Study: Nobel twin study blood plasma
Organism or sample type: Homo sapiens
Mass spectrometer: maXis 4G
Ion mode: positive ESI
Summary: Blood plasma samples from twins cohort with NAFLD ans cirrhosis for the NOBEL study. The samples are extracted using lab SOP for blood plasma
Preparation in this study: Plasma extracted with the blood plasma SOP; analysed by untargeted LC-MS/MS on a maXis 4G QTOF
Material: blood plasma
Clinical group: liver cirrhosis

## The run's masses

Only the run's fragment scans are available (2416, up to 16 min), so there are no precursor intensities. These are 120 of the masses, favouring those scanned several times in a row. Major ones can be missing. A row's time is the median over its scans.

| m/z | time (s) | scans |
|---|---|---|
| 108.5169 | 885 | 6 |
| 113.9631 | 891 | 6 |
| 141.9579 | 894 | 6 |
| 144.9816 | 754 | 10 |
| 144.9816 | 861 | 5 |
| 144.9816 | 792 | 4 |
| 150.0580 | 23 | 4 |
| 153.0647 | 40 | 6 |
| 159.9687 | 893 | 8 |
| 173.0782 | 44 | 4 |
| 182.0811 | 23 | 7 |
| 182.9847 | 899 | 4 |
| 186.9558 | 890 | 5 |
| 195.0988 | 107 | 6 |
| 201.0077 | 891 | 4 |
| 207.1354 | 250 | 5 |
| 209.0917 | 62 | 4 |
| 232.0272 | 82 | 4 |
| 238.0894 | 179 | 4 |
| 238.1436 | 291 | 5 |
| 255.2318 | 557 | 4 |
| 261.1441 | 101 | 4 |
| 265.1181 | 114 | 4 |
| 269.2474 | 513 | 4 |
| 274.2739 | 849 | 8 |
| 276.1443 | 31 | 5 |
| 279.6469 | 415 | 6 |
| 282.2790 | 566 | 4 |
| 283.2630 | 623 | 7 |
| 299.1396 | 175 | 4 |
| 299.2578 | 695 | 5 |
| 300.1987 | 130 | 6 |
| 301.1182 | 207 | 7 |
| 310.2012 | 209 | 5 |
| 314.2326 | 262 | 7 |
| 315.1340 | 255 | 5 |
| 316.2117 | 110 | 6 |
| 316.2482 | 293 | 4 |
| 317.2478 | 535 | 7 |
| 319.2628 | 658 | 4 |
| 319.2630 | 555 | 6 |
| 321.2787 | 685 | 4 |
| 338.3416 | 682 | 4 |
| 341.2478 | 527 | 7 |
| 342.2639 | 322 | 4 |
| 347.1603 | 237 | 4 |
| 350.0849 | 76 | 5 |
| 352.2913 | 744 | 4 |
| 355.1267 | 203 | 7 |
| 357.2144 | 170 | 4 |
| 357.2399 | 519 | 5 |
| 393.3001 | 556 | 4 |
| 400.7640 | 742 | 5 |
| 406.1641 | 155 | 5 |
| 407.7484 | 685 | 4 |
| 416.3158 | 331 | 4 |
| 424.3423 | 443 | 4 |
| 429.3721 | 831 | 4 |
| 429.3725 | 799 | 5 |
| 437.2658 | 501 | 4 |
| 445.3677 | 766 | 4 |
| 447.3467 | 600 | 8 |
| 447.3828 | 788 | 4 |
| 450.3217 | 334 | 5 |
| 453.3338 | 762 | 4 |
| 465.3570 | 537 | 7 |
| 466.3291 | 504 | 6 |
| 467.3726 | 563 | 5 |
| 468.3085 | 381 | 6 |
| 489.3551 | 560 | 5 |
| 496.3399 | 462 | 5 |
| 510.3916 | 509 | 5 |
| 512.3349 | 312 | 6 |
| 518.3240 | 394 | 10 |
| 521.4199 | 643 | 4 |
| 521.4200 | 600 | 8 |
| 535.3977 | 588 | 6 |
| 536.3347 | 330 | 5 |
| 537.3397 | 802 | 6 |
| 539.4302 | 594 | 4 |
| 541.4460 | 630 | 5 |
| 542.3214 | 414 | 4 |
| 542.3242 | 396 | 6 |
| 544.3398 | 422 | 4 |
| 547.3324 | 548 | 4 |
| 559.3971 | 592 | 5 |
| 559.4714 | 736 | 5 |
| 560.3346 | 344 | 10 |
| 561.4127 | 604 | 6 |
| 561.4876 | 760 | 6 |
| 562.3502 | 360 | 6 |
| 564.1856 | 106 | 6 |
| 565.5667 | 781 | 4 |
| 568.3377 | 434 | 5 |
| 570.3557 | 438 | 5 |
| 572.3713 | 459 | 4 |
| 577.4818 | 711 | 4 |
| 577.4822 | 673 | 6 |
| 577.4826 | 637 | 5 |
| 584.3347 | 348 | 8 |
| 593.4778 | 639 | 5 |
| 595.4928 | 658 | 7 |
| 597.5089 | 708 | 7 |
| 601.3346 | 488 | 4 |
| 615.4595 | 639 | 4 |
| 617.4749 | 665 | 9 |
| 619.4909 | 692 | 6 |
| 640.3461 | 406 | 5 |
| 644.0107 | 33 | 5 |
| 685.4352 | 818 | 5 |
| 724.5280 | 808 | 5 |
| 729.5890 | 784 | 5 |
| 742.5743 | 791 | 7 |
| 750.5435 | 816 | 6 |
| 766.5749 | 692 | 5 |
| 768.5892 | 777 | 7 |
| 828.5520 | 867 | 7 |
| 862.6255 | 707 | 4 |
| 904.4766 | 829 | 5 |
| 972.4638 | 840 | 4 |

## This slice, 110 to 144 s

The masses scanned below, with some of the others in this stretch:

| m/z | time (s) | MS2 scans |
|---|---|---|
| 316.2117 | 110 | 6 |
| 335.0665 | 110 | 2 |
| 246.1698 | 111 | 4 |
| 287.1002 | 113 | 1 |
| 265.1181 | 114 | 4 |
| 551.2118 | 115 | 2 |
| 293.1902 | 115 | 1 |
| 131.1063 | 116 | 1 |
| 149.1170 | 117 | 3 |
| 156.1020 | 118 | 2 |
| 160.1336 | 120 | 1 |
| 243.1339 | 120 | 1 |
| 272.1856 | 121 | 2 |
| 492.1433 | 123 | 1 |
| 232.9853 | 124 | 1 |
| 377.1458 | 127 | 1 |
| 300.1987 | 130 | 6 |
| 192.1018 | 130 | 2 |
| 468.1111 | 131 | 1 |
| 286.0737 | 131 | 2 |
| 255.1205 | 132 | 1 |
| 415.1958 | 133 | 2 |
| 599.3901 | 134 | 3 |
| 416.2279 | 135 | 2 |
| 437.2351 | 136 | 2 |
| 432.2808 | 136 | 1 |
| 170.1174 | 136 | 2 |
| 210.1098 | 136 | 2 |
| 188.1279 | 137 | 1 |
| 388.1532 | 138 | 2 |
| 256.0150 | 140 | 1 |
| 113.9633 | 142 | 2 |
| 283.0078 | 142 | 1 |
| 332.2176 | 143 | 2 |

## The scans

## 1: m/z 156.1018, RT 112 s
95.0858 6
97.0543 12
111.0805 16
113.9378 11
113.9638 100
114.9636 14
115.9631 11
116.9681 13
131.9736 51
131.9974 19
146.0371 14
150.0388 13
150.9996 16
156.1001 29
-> Best ion formula, uncertain: C8H14NO2+. Much of the strong signal is not assigned to this ion.

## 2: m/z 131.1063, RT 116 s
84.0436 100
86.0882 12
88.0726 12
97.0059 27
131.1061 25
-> Best ion formula, uncertain: C7H15O2+.

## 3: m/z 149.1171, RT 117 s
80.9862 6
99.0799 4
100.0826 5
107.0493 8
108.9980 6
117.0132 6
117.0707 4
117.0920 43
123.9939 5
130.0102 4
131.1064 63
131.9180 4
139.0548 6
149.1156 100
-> Likely formula C7H16O3 ([M+H]+, ion C7H17O3+). A better scan would help confirm this.
Fragment ions:
  m/z 99.0799 C6H11O+
  m/z 131.1064 C7H15O2+ (loss of H2O)
  m/z 149.1156 C7H17O3+ precursor

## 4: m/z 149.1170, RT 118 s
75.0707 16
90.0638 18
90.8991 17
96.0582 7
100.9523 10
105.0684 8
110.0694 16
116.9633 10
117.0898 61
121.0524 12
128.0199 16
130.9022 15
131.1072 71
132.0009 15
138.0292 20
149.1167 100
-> Likely formula C7H16O3 ([M+H]+, ion C7H17O3+).

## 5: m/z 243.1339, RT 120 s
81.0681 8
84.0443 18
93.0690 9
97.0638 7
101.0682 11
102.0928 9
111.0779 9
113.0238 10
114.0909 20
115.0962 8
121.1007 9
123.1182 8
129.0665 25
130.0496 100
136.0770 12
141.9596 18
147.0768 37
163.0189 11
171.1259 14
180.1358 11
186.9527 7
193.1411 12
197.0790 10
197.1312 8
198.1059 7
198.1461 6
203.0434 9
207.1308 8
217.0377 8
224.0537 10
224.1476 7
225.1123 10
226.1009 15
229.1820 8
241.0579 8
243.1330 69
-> The ion is C11H19N2O4+. Class: Carboxylic acids and derivatives.
Fragment ions:
  m/z 84.0443 C4H6NO+ (loss of C7H13NO3)
  m/z 93.0690 C7H9+ (loss of C4H10N2O4)
  m/z 97.0638 C6H9O+ (loss of C5H10N2O3)
  m/z 113.0238 C5H5O3+ (loss of C6H14N2O)
  m/z 114.0909 C6H12NO+ (loss of C5H7NO3)
  m/z 121.1007 C9H13+ (loss of C2H6N2O4)
  m/z 129.0665 C5H9N2O2+ (loss of C6H10O2)
  m/z 130.0496 C5H8NO3+ (loss of C6H11NO)
  m/z 147.0768 C5H11N2O3+ (loss of C6H8O)
  m/z 243.1330 C11H19N2O4+ precursor

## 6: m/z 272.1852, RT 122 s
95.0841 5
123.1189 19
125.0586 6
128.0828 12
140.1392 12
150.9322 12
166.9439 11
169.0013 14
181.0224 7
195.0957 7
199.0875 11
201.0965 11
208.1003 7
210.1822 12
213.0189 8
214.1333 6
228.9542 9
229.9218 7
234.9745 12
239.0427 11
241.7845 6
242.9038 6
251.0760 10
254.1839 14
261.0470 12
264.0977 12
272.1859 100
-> Best ion formula, uncertain: C14H26NO4+. A better scan would help confirm this.

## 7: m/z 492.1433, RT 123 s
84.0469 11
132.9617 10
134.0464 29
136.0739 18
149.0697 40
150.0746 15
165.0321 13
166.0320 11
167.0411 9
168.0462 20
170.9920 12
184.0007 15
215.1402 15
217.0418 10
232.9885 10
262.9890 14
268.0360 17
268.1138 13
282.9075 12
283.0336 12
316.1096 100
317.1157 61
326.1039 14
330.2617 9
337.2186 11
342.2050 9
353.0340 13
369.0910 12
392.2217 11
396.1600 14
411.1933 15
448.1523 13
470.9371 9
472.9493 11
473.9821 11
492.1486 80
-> Losses from the precursor: CO2 to 448.1523, C6H8O6 to 316.1096. No confident formula. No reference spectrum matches.

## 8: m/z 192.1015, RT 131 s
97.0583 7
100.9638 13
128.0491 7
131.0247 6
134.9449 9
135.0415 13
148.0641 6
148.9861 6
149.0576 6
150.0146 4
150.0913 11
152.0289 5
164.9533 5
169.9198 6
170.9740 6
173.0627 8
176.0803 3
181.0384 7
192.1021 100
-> Best ion formula, uncertain: C11H14NO2+. A better scan would help confirm this.

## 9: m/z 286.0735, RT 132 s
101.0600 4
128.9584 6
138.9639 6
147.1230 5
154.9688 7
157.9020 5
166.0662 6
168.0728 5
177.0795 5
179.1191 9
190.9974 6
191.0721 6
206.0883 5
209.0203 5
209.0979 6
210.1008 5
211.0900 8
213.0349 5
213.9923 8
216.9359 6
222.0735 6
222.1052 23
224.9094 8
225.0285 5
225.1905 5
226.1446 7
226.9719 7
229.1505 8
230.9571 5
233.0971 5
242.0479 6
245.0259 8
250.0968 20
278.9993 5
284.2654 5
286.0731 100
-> Best ion formula, uncertain: C15H13ClN3O+.

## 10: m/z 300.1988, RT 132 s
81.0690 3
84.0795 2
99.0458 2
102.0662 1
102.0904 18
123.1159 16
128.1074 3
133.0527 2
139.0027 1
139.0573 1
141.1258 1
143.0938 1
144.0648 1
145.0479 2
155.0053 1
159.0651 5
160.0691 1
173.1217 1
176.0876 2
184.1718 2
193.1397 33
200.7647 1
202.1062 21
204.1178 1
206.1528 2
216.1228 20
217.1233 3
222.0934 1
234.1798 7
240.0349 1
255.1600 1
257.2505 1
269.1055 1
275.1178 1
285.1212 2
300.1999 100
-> Low-mass fragments fit 128.1074 C7H14NO+, 123.1159 C9H15+. No confident formula. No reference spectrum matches.

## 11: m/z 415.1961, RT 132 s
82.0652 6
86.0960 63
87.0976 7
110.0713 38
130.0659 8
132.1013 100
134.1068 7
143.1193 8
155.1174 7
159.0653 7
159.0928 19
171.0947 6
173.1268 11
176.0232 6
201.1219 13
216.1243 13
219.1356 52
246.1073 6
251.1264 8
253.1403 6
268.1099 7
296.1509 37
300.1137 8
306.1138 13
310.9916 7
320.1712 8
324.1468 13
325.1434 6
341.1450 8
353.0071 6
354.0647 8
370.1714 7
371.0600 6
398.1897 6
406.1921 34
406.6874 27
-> Low-mass fragments fit 155.1174 C8H15N2O+, 110.0713 C5H8N3+, 86.0960 C5H12N+, 82.0652 C5H8N+. No confident formula. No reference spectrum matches.

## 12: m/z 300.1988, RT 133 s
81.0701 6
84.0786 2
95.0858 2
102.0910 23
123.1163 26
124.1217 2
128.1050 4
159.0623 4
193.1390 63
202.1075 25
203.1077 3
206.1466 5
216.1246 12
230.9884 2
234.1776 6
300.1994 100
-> Low-mass fragments fit 123.1163 C9H15+, 102.0910 C5H12NO+, 81.0701 C6H9+. No confident formula. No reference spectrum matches.

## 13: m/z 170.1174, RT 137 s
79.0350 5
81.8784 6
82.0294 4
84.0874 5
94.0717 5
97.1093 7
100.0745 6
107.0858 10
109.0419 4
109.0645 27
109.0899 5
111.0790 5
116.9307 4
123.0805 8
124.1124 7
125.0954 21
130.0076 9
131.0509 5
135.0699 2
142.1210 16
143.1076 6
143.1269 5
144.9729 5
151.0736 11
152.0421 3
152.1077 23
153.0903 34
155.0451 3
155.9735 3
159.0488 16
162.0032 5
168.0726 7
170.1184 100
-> The ion is C9H16NO2+.

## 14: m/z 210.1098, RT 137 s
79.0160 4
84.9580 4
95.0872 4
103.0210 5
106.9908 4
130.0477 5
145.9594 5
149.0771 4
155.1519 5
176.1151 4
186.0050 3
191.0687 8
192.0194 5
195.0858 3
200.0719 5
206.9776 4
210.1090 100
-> Best ion formula, uncertain: C9H17NNaO3+. A better scan would help confirm this.

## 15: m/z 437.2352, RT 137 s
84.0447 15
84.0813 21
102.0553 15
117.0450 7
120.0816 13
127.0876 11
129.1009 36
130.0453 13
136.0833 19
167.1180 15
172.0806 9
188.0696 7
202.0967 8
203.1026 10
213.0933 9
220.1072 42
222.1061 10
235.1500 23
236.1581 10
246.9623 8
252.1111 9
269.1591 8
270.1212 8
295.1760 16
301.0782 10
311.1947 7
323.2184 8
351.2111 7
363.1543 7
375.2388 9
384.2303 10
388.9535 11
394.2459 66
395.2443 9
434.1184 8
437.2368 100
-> Low-mass fragments fit 167.1180 C9H15N2O+, 117.0450 C7H5N2+, 102.0553 C4H8NO2+, 84.0447 C4H6NO+. No confident formula. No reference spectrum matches.

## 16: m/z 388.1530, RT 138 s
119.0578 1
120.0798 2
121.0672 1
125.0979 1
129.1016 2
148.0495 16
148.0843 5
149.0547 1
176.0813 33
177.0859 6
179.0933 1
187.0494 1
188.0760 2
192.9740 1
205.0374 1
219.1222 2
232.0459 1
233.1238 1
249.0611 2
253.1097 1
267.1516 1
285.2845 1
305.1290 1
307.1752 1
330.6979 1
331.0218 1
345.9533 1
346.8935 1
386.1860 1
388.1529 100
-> Tentatively 4'-hydroxytrazodone, O=c1n(CCCN2CCN(c3ccc(O)c(Cl)c3)CC2)nc2ccccn12 or a related isomer (C19H22ClN5O2, [M+H]+). Class: Diazinanes.
Fragment ions:
  m/z 120.0798 C8H10N+
  m/z 129.1016 C6H13N2O+
  m/z 148.0495 C7H6N3O+
  m/z 176.0813 C9H10N3O+
  m/z 187.0494 C10H7N2O2+
  m/z 388.1529 C19H23ClN5O2+ precursor
Chance of each structure for C19H22ClN5O2 [M+H]+:
  4'-hydroxytrazodone, O=c1n(CCCN2CCN(c3ccc(O)c(Cl)c3)CC2)nc2ccccn12: 0.35
  O=c1n(CCC[N+]2([O-])CCN(c3cccc(Cl)c3)CC2)nc2ccccn12: 0.04
  something else: 0.61

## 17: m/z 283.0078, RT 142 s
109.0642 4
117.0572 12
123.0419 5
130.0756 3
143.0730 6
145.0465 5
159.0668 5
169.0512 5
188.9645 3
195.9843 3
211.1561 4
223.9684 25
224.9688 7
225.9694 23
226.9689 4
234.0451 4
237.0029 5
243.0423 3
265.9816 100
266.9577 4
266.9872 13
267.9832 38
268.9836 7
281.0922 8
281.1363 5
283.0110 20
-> Likely formula C11H11BrN2O2 ([M+H]+, ion C11H12BrN2O2+). Class: Indoles and derivatives.
Fragment ions:
  m/z 117.0572 C8H7N+•
  m/z 265.9816 C11H9BrNO2+ (loss of NH3)
  m/z 267.9832 C10H9BrN2O2+•
Chance of each structure for C11H11BrN2O2 [M+H]+:
  2-amino-3-(6-bromo-1H-indol-3-yl)propanoic acid, NC(Cc1c[nH]c2cc(Br)ccc12)C(=O)O: 0.28
  5-Bromo-tryptophan, NC(Cc1c[nH]c2ccc(Br)cc12)C(=O)O: 0.23
  something else: 0.49

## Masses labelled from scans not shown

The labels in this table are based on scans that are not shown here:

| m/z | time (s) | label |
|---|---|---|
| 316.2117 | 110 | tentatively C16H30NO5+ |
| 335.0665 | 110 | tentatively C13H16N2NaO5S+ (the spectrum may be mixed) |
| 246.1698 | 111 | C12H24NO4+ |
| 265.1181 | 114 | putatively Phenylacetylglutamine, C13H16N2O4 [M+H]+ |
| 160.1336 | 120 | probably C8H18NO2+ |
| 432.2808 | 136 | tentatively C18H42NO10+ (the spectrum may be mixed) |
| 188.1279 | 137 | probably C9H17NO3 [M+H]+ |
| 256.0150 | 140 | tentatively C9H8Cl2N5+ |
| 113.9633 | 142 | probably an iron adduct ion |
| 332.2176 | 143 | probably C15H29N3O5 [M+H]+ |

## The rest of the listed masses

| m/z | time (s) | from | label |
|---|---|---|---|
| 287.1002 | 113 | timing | probably [M+Na]+ of the molecule that gives 265.1181 (putatively Phenylacetylglutamine) |
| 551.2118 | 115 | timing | probably [2M+Na]+ of the molecule that gives 265.1181 (putatively Phenylacetylglutamine) |
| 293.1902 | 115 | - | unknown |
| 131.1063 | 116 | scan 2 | tentatively C7H15O2+ |
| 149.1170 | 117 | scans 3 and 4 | probably C7H16O3 [M+H]+ |
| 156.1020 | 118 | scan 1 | tentatively C8H14NO2+ (the spectrum may be mixed) |
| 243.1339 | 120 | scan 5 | C11H19N2O4+ |
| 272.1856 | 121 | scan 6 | tentatively C14H26NO4+ |
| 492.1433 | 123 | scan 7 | unknown |
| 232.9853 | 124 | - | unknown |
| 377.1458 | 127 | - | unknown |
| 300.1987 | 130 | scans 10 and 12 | unknown |
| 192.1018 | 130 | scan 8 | tentatively C11H14NO2+ |
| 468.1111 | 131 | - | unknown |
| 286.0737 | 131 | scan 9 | tentatively C15H13ClN3O+ |
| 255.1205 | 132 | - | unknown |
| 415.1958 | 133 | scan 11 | unknown |
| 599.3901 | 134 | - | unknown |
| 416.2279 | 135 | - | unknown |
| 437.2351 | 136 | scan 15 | unknown |
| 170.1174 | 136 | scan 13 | probably C9H16NO2+ |
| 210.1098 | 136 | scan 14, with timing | probably [M+Na]+ of the molecule that gives 188.1279 (C9H17NO3) |
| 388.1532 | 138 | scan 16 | tentatively 4'-hydroxytrazodone or an isomer, C19H22ClN5O2 [M+H]+ |
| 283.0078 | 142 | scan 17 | probably C11H11BrN2O2 [M+H]+ |

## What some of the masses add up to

- At 114 s, 3 masses probably come from one molecule, putatively Phenylacetylglutamine (C13H16N2O4): 265.1181 [M+H]+, 287.1002 [M+Na]+ and 551.2118 [2M+Na]+.
- At 137 s, 2 masses probably come from one molecule, C9H17NO3: 188.1279 [M+H]+ and 210.1098 [M+Na]+.